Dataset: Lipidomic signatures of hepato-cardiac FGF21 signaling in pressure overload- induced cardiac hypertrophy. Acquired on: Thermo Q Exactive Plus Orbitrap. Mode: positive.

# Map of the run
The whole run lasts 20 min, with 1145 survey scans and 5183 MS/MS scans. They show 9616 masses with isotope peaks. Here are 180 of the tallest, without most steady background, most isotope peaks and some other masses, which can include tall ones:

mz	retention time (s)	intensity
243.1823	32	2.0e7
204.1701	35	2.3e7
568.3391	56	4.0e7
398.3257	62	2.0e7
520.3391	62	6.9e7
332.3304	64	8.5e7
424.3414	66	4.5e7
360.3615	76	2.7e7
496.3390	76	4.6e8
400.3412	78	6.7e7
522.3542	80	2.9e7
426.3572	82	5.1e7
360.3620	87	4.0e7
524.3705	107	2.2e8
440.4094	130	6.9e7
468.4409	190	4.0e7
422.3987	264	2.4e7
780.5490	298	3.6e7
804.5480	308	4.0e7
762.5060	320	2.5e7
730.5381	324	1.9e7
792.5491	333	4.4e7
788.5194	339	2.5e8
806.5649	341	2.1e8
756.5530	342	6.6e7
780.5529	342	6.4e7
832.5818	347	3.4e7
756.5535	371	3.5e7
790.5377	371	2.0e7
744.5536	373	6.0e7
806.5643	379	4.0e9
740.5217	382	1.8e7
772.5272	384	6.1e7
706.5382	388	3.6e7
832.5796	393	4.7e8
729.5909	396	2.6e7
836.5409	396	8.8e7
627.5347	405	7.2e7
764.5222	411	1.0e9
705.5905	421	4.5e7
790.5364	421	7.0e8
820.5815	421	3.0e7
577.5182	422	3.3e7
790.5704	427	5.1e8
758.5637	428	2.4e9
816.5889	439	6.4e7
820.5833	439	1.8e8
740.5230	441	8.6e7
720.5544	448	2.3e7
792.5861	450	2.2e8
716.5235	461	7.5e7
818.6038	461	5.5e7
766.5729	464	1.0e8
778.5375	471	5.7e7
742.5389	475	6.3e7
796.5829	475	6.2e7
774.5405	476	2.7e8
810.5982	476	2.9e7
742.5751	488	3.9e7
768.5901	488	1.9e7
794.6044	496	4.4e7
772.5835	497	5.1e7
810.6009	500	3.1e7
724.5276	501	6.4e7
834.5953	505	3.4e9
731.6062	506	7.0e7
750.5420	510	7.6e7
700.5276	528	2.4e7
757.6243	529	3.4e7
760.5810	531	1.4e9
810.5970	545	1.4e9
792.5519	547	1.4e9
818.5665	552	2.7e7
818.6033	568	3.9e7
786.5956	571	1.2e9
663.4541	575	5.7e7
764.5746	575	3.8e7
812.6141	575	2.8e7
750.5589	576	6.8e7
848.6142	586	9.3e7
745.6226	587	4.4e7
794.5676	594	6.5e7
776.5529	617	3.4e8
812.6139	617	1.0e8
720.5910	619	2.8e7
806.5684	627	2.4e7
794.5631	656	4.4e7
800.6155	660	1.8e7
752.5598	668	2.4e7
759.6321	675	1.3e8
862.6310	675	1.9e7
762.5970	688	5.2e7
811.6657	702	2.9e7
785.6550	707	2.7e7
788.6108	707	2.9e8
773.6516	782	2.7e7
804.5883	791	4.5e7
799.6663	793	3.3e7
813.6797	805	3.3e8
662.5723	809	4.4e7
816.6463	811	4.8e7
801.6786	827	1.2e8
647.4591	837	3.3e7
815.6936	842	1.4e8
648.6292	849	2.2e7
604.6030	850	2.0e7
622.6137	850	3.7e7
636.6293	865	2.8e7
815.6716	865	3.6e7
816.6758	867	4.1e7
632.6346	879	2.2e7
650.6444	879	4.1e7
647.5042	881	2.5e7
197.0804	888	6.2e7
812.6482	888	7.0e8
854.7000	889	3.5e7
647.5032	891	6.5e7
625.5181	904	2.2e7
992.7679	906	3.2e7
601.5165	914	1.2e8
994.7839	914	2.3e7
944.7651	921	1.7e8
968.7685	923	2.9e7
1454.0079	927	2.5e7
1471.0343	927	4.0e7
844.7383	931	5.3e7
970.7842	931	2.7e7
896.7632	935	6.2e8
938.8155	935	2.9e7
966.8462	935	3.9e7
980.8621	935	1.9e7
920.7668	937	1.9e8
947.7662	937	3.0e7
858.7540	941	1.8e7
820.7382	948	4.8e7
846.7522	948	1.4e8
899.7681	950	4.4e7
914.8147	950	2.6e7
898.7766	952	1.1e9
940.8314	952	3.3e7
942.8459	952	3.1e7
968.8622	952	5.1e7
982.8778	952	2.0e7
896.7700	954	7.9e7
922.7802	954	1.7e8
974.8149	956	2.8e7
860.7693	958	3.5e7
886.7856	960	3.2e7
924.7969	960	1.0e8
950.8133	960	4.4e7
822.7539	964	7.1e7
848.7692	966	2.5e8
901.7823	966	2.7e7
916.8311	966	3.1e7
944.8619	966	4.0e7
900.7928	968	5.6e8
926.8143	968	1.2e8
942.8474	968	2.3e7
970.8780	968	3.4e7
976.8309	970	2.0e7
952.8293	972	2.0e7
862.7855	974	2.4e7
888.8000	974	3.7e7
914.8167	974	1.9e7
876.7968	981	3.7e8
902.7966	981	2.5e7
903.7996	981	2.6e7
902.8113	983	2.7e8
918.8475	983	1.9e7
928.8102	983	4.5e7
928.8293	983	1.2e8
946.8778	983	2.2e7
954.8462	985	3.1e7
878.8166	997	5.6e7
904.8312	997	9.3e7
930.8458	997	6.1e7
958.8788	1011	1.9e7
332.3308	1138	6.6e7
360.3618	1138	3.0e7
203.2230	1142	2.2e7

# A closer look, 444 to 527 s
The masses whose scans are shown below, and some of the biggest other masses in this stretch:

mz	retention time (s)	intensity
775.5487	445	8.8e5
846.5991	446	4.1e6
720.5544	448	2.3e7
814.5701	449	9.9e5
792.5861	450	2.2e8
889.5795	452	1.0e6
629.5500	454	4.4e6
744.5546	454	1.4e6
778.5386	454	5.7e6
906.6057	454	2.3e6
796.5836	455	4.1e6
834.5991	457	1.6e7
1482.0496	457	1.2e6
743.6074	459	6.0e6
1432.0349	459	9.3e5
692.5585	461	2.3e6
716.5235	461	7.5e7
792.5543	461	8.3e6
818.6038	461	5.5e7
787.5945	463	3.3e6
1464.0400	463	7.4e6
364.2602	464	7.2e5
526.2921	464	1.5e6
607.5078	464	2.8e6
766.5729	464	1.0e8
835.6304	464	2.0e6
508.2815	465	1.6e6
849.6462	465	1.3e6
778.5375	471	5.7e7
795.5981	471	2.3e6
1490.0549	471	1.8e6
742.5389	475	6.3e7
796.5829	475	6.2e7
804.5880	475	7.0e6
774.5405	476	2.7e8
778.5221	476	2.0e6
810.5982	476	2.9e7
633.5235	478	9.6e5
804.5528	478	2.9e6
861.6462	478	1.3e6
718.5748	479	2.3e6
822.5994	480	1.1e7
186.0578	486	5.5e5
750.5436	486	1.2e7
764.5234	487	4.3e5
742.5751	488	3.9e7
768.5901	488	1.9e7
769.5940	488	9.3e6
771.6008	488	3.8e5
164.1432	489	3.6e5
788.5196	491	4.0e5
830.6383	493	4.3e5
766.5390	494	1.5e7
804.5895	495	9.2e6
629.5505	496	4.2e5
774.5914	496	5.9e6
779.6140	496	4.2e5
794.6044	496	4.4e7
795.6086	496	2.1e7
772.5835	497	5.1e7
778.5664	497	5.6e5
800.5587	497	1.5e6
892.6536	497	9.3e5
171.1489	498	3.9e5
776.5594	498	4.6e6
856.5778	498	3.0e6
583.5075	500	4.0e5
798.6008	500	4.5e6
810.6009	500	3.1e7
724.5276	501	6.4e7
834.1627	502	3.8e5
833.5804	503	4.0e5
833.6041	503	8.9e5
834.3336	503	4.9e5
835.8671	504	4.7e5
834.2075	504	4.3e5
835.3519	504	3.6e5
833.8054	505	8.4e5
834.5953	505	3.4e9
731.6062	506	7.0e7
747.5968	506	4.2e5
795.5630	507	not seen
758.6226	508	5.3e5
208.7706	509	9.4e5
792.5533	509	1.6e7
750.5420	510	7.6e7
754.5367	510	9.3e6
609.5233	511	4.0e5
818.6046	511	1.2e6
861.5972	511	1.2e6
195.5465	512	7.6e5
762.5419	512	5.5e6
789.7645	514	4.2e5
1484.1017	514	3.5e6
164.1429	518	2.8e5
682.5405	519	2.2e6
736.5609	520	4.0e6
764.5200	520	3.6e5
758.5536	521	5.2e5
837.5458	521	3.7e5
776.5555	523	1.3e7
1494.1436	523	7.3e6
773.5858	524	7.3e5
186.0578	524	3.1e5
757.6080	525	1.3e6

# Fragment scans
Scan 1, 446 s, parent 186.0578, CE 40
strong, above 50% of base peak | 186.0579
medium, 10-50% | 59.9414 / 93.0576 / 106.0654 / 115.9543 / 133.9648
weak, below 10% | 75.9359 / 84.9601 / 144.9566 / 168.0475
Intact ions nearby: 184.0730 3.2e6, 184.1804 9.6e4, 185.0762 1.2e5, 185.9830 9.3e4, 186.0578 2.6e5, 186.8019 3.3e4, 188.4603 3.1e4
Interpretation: Best ion formula, uncertain: C8H12NO2S+. The call may need more than this one scan.

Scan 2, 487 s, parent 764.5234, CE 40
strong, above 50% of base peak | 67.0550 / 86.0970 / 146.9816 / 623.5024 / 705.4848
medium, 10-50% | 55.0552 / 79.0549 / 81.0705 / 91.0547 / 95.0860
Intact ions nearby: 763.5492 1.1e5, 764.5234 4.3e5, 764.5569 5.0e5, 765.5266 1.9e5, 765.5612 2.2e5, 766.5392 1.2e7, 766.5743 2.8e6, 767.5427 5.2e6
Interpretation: Best ion formula, uncertain: C41H76NNaO8P+. Class: Glycerophospholipids. The spectrum may be mixed.
Annotated peaks:
- m/z 623.5024 C39H68NaO4+
- m/z 146.9816 C2H5NaO4P+
- m/z 95.0860 C7H11+
- m/z 91.0547 C7H7+
- m/z 86.0970 C5H12N+
- m/z 81.0705 C6H9+
- m/z 79.0549 C6H7+
- m/z 67.0550 C5H7+
- m/z 55.0552 C4H7+

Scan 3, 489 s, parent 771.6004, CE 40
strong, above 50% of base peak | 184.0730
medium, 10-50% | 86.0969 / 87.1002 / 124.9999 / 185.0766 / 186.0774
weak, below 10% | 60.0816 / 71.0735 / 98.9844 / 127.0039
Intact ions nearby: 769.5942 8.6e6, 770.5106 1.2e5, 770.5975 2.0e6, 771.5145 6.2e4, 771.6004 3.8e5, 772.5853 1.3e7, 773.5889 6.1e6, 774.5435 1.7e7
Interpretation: By mass alone: 86.0969 C5H12N+, 60.0816 C3H10N+.

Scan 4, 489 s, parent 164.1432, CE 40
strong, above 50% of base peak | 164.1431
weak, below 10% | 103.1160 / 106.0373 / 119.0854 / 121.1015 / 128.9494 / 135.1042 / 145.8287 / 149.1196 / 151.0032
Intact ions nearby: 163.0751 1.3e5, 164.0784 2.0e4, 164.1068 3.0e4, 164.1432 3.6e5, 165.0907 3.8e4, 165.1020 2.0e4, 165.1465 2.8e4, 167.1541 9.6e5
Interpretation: Ion C11H18N+, likely [M+H]+ of C11H17N; structure open.
Annotated peaks:
- m/z 164.1431 C11H18N+ (precursor)
- m/z 149.1196 C10H15N+•
- m/z 135.1042 C9H13N+•
- m/z 121.1015 C9H13+ (loss of C2H5N)
- m/z 119.0854 C9H11+ (loss of C2H7N)

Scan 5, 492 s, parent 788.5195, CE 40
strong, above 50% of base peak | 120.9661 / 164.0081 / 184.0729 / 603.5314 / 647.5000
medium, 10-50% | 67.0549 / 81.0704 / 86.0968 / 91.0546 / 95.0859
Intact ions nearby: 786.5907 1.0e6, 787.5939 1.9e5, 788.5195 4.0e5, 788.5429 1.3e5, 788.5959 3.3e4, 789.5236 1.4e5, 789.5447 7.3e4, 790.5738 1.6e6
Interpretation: Best ion formula, uncertain: C43H76NNaO8P+. This scan alone may not settle the call.
Annotated peaks:
- m/z 164.0081 C2H8NNaO4P+
- m/z 95.0859 C7H11+
- m/z 91.0546 C7H7+
- m/z 86.0968 C5H12N+
- m/z 81.0704 C6H9+
- m/z 67.0549 C5H7+

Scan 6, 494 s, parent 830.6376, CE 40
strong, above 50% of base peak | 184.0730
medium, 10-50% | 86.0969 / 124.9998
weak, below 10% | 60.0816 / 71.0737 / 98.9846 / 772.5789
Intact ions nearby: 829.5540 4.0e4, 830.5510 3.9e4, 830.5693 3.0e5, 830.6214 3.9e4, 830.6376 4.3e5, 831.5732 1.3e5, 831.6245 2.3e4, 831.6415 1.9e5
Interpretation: By mass alone: 86.0969 C5H12N+, 60.0816 C3H10N+.

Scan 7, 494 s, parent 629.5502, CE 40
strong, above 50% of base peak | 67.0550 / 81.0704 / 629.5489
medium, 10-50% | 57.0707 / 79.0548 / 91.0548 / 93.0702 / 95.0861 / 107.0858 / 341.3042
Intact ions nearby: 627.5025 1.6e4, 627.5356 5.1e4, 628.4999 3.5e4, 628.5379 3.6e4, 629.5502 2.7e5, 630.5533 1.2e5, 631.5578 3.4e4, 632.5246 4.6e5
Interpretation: Best ion formula, uncertain: C41H73O4+.
Annotated peaks:
- m/z 629.5489 C41H73O4+ (precursor)
- m/z 341.3042 C21H41O3+
- m/z 107.0858 C8H11+
- m/z 95.0861 C7H11+
- m/z 93.0702 C7H9+
- m/z 91.0548 C7H7+
- m/z 81.0704 C6H9+
- m/z 79.0548 C6H7+
- m/z 67.0550 C5H7+
- m/z 57.0707 C4H9+

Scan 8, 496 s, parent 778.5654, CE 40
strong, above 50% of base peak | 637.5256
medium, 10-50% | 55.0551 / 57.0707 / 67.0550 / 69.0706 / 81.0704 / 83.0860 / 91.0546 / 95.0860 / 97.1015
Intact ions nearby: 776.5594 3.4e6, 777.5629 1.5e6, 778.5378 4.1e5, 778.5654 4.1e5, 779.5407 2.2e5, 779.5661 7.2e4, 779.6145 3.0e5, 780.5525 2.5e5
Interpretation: Best ion formula, uncertain: C45H79NO7P+. The selected precursor is its M+2 isotope peak. The spectrum may be mixed.

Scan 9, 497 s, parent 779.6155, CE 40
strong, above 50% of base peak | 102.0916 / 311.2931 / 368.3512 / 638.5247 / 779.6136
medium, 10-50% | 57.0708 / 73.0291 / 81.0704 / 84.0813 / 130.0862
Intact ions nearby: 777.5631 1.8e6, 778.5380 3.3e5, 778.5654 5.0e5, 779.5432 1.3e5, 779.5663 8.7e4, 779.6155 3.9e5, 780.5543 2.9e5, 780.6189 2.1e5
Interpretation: By mass alone: 84.0813 C5H10N+, 81.0704 C6H9+, 73.0291 C3H5O2+, 57.0708 C4H9+.

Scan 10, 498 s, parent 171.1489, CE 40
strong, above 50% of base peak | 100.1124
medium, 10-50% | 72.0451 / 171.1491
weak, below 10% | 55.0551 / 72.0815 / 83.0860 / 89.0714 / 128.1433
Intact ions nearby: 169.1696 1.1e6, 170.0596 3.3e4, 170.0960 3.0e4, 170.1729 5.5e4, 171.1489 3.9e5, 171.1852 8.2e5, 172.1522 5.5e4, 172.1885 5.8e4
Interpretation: Ion C9H19N2O+, likely [M+H]+ of C9H18N2O; structure open. The spectrum may be mixed.
Annotated peaks:
- m/z 171.1491 C9H19N2O+ (precursor)
- m/z 128.1433 C8H18N+ (loss of HNCO)
- m/z 100.1124 C6H14N+ (loss of C3H5NO)
- m/z 89.0714 C3H9N2O+ (loss of C6H10)
- m/z 72.0815 C4H10N+ (loss of C5H9NO)
- m/z 72.0451 C3H6NO+ (loss of C6H13N)
- m/z 55.0551 C4H7+
Chance of each structure for C9H18N2O [M+H]+:
- 2-amino-N-cyclohexylpropanamide, CC(N)C(=O)NC1CCCCC1: 21%
- not listed: 79%

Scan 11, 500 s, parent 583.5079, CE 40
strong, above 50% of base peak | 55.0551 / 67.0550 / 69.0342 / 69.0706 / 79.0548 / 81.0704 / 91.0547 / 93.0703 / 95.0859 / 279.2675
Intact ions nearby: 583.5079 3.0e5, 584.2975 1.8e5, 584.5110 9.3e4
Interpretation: Tentative formulas, best first: C39H67O3+, score 0.87. If right, neutral C39H66O3, [M+H]+. If C39H67O3+: assigned product ions: 279.2675 C19H35O+, 95.0859 C7H11+, 93.0703 C7H9+, 91.0547 C7H7+, 81.0704 C6H9+, 79.0548 C6H7+, 69.0706 C5H9+, 69.0342 C4H5O+, 67.0550 C5H7+, 55.0551 C4H7+.

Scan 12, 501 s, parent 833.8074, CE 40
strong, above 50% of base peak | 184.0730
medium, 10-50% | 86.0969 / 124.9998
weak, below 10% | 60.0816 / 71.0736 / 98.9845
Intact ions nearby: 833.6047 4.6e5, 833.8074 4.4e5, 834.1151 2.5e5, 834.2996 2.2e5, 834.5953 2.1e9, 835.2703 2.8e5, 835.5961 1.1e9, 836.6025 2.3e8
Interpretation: By mass alone: 86.0969 C5H12N+, 60.0816 C3H10N+. The spectrum may be mixed.

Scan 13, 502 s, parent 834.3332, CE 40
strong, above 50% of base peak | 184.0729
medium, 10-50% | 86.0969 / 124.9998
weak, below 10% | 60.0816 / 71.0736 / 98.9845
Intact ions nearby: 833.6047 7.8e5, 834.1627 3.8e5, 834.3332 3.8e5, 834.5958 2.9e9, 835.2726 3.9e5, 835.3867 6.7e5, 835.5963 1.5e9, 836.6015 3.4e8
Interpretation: By mass alone: 86.0969 C5H12N+, 60.0816 C3H10N+. The spectrum may be mixed.

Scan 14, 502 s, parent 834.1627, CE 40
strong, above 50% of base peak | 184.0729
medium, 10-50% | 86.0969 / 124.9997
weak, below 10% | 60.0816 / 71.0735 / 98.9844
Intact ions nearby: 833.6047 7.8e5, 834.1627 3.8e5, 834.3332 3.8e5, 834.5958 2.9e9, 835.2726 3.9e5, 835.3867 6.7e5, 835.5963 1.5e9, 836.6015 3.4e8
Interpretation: By mass alone: 86.0969 C5H12N+, 60.0816 C3H10N+. The spectrum may be mixed.

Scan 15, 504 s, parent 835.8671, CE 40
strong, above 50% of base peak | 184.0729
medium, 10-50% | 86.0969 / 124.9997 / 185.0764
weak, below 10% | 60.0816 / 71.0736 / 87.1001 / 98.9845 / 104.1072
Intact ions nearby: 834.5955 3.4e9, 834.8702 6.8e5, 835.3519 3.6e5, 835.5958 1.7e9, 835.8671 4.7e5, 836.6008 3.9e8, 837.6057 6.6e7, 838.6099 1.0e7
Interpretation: By mass alone: 86.0969 C5H12N+, 60.0816 C3H10N+. The spectrum may be mixed.

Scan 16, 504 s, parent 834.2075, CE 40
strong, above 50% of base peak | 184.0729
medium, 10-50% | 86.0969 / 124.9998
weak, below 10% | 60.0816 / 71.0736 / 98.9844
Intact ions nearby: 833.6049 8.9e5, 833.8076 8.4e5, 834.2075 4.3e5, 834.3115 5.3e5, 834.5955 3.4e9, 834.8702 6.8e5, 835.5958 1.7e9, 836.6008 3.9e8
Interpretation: By mass alone: 86.0969 C5H12N+, 60.0816 C3H10N+. The spectrum may be mixed.

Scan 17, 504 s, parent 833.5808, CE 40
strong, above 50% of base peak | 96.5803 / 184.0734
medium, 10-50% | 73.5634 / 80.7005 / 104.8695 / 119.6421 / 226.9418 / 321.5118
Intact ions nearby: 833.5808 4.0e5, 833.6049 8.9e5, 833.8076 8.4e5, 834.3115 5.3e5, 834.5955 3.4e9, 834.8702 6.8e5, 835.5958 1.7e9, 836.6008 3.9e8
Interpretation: Best ion formula, uncertain: C47H82N2O8P+. Much of the strong signal is not assigned to this ion. The spectrum may be mixed.

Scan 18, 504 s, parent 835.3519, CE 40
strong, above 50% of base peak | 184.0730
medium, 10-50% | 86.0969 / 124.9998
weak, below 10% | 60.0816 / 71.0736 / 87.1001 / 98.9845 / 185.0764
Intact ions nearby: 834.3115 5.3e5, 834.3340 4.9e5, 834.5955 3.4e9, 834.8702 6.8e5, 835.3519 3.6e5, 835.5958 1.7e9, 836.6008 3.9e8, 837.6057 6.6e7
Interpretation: By mass alone: 86.0969 C5H12N+, 60.0816 C3H10N+. The spectrum may be mixed.

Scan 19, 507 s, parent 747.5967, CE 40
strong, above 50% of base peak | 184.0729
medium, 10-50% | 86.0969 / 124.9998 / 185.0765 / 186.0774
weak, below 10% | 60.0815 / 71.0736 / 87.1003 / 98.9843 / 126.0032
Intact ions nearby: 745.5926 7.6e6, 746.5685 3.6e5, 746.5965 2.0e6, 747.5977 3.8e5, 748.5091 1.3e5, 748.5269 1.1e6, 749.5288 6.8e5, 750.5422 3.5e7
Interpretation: By mass alone: 86.0969 C5H12N+, 60.0815 C3H10N+. Tentative formulas, best first: C41H84N2O7P+, score 0.14.

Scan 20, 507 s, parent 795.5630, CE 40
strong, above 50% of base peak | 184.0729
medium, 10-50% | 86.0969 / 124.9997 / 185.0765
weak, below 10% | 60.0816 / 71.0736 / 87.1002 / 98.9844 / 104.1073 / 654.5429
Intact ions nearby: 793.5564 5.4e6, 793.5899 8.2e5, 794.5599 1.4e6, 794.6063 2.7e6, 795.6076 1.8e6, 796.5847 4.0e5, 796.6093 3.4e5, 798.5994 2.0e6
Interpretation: Best ion formula, uncertain: C44H80N2O8P+.
Annotated peaks:
- m/z 124.9997 C2H6O4P+
- m/z 98.9844 H4O4P+
- m/z 86.0969 C5H12N+
- m/z 60.0816 C3H10N+

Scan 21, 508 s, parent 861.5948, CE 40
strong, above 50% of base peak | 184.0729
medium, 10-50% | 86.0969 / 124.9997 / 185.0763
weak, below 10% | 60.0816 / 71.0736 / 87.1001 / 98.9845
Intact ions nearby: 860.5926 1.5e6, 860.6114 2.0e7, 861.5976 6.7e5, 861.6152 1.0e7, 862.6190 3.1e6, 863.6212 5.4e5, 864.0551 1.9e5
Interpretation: By mass alone: 86.0969 C5H12N+, 60.0816 C3H10N+. The spectrum may be mixed.

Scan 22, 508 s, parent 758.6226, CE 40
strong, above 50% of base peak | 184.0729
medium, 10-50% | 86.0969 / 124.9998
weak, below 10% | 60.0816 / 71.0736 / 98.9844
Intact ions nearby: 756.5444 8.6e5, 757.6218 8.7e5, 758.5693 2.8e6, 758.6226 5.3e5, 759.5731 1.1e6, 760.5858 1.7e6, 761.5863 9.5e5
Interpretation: Likely the lipid SM 38:2;O2 (C43H85N2O6P, [M+H]+). The selected precursor is its M+1 isotope peak. The spectrum may be mixed.

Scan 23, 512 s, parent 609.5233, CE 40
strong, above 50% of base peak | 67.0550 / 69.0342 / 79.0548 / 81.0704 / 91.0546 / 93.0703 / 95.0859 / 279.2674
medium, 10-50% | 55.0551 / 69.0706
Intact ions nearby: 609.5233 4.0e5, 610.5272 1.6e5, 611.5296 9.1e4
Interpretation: Tentative formulas, best first: C41H69O3+, score 0.64. If right, neutral C41H68O3, [M+H]+. If C41H69O3+: fragments: 279.2674 C19H35O+, 95.0859 C7H11+, 93.0703 C7H9+, 91.0546 C7H7+, 81.0704 C6H9+, 79.0548 C6H7+, 69.0706 C5H9+, 69.0342 C4H5O+, 67.0550 C5H7+, 55.0551 C4H7+.

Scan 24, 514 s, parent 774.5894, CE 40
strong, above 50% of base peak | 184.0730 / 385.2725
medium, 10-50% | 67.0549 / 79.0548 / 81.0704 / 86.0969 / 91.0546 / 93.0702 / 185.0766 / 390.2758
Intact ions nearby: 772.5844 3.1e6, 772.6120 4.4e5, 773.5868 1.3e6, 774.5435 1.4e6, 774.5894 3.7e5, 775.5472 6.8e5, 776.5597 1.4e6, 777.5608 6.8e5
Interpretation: Best ion formula, uncertain: C43H83NO8P+. The spectrum may be mixed.

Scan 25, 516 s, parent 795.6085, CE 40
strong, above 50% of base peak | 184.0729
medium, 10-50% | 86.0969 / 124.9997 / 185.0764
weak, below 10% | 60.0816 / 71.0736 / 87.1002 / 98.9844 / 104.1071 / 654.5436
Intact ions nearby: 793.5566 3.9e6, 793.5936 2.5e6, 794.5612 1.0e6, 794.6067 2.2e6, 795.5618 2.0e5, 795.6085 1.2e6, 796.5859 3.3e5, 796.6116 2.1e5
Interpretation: Likely the lipid PC O-38:5 (C46H84NO7P, [M+H]+). The selected precursor is its M+1 isotope peak.

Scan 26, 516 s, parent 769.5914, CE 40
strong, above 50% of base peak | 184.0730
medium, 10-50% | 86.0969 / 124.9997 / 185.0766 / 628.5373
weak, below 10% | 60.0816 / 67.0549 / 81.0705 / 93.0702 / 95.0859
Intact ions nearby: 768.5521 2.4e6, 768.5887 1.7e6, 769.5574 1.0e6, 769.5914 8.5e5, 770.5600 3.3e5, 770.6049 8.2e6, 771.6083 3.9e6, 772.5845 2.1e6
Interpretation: Likely the lipid PC O-36:4 (C44H82NO7P, [M+H]+). The selected precursor is its M+1 isotope peak. The spectrum may be mixed.

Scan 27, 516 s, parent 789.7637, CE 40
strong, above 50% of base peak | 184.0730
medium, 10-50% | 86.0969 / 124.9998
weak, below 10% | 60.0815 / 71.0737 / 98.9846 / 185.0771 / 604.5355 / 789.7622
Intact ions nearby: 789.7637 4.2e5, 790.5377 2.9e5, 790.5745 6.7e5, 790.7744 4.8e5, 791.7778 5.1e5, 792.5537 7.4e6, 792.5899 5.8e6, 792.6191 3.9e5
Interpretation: By mass alone: 86.0969 C5H12N+, 60.0815 C3H10N+.

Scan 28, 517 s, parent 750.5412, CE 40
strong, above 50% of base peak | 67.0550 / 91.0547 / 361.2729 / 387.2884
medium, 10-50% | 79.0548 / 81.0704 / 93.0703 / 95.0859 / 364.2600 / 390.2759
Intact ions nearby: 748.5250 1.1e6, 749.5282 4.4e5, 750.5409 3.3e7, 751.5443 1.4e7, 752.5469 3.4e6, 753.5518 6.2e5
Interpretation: C43H76NO7P, [M+H]+: PE O-38:6 or an isomer (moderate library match). (ether phosphatidylethanolamine).
Annotated peaks:
- m/z 390.2759 C20H41NO4P+
- m/z 387.2884 C25H39O3+
- m/z 364.2600 C18H39NO4P+
- m/z 361.2729 C23H37O3+
- m/z 95.0859 C7H11+
- m/z 93.0703 C7H9+
- m/z 91.0547 C7H7+
- m/z 81.0704 C6H9+
- m/z 79.0548 C6H7+
- m/z 67.0550 C5H7+

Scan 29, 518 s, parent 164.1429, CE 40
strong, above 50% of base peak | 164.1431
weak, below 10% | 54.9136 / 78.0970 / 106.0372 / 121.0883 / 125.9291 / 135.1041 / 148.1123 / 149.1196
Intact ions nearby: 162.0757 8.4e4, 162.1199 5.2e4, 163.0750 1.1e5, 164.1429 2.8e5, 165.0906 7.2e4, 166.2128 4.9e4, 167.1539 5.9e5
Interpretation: Ion C11H18N+, likely [M+H]+ of C11H17N; structure open.
Annotated peaks:
- m/z 164.1431 C11H18N+ (precursor)
- m/z 149.1196 C10H15N+•
- m/z 148.1123 C10H14N+ (loss of CH4)
- m/z 135.1041 C9H13N+•
- m/z 121.0883 C8H11N+•

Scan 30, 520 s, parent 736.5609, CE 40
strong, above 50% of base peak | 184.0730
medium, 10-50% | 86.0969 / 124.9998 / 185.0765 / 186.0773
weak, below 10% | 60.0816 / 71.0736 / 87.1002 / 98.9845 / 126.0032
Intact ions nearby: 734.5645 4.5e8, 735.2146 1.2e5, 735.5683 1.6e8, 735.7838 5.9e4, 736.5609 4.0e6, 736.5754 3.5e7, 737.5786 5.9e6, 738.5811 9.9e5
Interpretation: By mass alone: 86.0969 C5H12N+, 60.0816 C3H10N+. The spectrum may be mixed.

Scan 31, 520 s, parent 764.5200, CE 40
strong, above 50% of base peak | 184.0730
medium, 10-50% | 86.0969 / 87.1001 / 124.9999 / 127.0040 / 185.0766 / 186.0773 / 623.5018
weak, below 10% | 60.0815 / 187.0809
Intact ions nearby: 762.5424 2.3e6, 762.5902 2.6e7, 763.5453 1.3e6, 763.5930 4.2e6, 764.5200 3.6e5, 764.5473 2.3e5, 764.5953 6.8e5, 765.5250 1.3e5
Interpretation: Best ion formula, uncertain: C43H75NO8P+. The spectrum may be mixed.
Annotated peaks:
- m/z 186.0773 C8H12NO4+
- m/z 124.9999 C2H6O4P+
- m/z 86.0969 C5H12N+
- m/z 60.0815 C3H10N+

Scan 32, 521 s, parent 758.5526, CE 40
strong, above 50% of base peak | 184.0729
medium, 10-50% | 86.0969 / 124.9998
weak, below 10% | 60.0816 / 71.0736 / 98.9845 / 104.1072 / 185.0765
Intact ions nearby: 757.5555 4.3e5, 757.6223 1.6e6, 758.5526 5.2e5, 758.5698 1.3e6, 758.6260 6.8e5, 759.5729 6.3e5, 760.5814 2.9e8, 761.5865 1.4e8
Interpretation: By mass alone: 86.0969 C5H12N+, 60.0816 C3H10N+. The spectrum may be mixed.

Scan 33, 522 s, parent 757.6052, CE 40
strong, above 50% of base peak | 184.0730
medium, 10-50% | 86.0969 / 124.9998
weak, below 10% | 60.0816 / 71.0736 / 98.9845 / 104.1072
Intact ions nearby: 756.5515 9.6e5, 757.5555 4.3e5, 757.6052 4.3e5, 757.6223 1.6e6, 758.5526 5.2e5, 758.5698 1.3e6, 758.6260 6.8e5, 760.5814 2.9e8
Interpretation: By mass alone: 86.0969 C5H12N+, 60.0816 C3H10N+. The spectrum may be mixed.

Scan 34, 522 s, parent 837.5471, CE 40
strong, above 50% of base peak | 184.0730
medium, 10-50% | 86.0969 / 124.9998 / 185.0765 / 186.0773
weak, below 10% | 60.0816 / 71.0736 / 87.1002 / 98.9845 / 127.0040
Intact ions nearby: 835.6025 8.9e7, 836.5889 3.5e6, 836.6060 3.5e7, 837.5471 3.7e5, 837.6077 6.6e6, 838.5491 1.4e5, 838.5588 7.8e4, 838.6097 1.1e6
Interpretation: By mass alone: 86.0969 C5H12N+, 60.0816 C3H10N+. The spectrum may be mixed.

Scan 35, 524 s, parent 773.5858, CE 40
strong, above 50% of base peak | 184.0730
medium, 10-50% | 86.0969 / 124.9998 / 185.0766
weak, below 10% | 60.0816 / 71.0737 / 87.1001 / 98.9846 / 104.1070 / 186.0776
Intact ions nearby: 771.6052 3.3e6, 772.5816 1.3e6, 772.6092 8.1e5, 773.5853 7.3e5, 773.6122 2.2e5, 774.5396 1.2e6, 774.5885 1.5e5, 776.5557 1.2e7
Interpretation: Best ion formula, uncertain: C43H83NO8P+.

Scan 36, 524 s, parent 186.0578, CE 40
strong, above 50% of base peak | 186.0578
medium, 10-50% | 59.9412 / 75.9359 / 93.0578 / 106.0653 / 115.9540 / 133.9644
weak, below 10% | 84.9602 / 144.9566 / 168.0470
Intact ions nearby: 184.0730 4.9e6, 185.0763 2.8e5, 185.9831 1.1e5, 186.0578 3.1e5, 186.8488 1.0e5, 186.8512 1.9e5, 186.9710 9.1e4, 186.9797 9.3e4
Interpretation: Precursor loses H2O to 168.0470. By mass alone: 106.0653 C7H8N+.

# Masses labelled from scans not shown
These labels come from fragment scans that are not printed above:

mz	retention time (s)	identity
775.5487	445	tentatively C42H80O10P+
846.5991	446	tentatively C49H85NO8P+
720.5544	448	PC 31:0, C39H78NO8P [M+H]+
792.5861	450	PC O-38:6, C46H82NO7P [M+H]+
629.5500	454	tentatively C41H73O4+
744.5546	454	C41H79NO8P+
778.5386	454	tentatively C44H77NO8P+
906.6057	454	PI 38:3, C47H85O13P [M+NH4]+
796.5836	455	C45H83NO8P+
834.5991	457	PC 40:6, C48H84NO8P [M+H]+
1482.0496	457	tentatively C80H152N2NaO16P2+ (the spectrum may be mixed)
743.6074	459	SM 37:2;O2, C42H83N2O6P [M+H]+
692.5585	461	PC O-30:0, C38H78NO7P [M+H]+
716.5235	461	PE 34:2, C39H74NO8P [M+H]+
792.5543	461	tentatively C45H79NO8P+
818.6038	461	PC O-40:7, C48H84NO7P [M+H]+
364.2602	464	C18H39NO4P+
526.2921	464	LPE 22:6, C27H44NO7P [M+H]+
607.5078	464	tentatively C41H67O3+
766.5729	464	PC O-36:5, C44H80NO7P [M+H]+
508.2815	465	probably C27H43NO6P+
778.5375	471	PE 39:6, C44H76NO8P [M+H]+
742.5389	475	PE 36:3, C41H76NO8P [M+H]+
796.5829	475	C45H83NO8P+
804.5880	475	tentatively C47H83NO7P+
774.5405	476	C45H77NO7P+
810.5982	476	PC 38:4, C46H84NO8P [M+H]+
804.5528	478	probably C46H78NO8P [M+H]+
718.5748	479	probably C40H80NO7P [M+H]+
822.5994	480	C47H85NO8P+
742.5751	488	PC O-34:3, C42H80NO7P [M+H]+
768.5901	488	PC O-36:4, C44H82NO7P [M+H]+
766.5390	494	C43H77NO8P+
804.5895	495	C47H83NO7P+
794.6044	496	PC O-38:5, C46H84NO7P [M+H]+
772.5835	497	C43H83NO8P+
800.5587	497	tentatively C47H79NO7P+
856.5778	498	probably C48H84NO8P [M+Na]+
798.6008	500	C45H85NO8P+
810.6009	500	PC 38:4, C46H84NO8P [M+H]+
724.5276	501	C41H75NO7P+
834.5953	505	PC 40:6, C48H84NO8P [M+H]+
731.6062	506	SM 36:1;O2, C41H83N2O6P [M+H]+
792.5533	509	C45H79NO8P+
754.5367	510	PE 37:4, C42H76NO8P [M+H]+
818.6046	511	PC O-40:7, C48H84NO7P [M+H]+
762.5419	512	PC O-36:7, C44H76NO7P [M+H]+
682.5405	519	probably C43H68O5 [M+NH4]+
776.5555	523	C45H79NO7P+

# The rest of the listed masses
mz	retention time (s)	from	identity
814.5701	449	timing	probably [M+Na]+ of the molecule that gives 792.5861 (PC O-38:6)
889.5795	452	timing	probably [M+H]+ of the molecule that gives 906.6057 (PI 38:3)
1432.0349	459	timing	probably [2M+H]+ of the molecule that gives 716.5235 (PE 34:2)
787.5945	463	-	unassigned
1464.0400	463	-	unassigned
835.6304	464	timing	probably [M+NH4]+ of the molecule that gives 818.6038 (PC O-40:7)
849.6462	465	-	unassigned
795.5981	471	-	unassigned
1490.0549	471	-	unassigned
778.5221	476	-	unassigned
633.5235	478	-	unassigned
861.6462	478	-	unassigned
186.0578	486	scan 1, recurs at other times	tentatively C8H12NO2S+ (perhaps background, or a peak's tail)
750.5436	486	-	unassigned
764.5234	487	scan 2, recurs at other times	tentatively C41H76NNaO8P+ (the spectrum may be mixed) (perhaps background, or a peak's tail)
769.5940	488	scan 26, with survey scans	probably an isotope peak of 768.5901
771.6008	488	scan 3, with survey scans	probably an isotope peak of 768.5901
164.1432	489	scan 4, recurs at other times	probably C11H17N [M+H]+ (perhaps background, or a peak's tail)
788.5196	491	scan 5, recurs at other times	tentatively C43H76NNaO8P+ (perhaps background, or a peak's tail)
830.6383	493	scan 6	unassigned
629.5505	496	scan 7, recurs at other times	tentatively C41H73O4+ (perhaps background, or a peak's tail)
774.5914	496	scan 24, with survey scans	probably an isotope peak of 772.5835
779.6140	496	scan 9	unassigned
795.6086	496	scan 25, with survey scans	probably an isotope peak of 794.6044
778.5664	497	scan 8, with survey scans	probably an isotope peak of 776.5594
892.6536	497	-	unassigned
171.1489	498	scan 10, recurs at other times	probably C9H18N2O [M+H]+ (the spectrum may be mixed) (perhaps background, or a peak's tail)
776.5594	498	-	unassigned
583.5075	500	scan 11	unassigned
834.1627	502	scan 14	unassigned
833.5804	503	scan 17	tentatively C47H82N2O8P+ (the spectrum may be mixed)
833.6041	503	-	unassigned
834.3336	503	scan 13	unassigned
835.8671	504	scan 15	unassigned
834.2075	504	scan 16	unassigned
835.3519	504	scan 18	unassigned
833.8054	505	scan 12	unassigned
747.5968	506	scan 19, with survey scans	probably an isotope peak of 744.5889
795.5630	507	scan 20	tentatively C44H80N2O8P+ (not in the survey scan, so doubtful)
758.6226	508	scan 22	perhaps an isotope peak of C43H86N2O6P+
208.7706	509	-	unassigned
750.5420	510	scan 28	tentatively PE O-38:6 or an isomer, C43H76NO7P [M+H]+
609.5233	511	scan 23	unassigned
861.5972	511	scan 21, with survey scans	probably an isotope peak of 860.5941
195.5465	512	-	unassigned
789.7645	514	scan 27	unassigned
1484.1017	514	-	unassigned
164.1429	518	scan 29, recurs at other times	probably C11H17N [M+H]+ (perhaps background, or a peak's tail)
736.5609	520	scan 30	unassigned
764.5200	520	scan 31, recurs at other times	tentatively C43H75NO8P+ (the spectrum may be mixed) (perhaps background, or a peak's tail)
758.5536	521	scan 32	unassigned
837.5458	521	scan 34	unassigned
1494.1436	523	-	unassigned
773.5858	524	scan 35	perhaps an isotope peak of C43H83NO8P+
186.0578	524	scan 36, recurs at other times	unassigned (perhaps background, or a peak's tail)
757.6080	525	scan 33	unassigned

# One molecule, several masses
- At 450 s, 2 masses probably come from one molecule, PC O-38:6 (C46H82NO7P): 792.5861 [M+H]+ and 814.5701 [M+Na]+.
- At 454 s, 2 masses probably come from one molecule, PI 38:3 (C47H85O13P): 906.6057 [M+NH4]+ and 889.5795 [M+H]+.
- At 461 s, 2 masses probably come from one molecule, PE 34:2 (C39H74NO8P): 716.5235 [M+H]+ and 1432.0349 [2M+H]+.
- At 461 s, 2 masses probably come from one molecule, PC O-40:7 (C48H84NO7P): 818.6038 [M+H]+ and 835.6304 [M+NH4]+.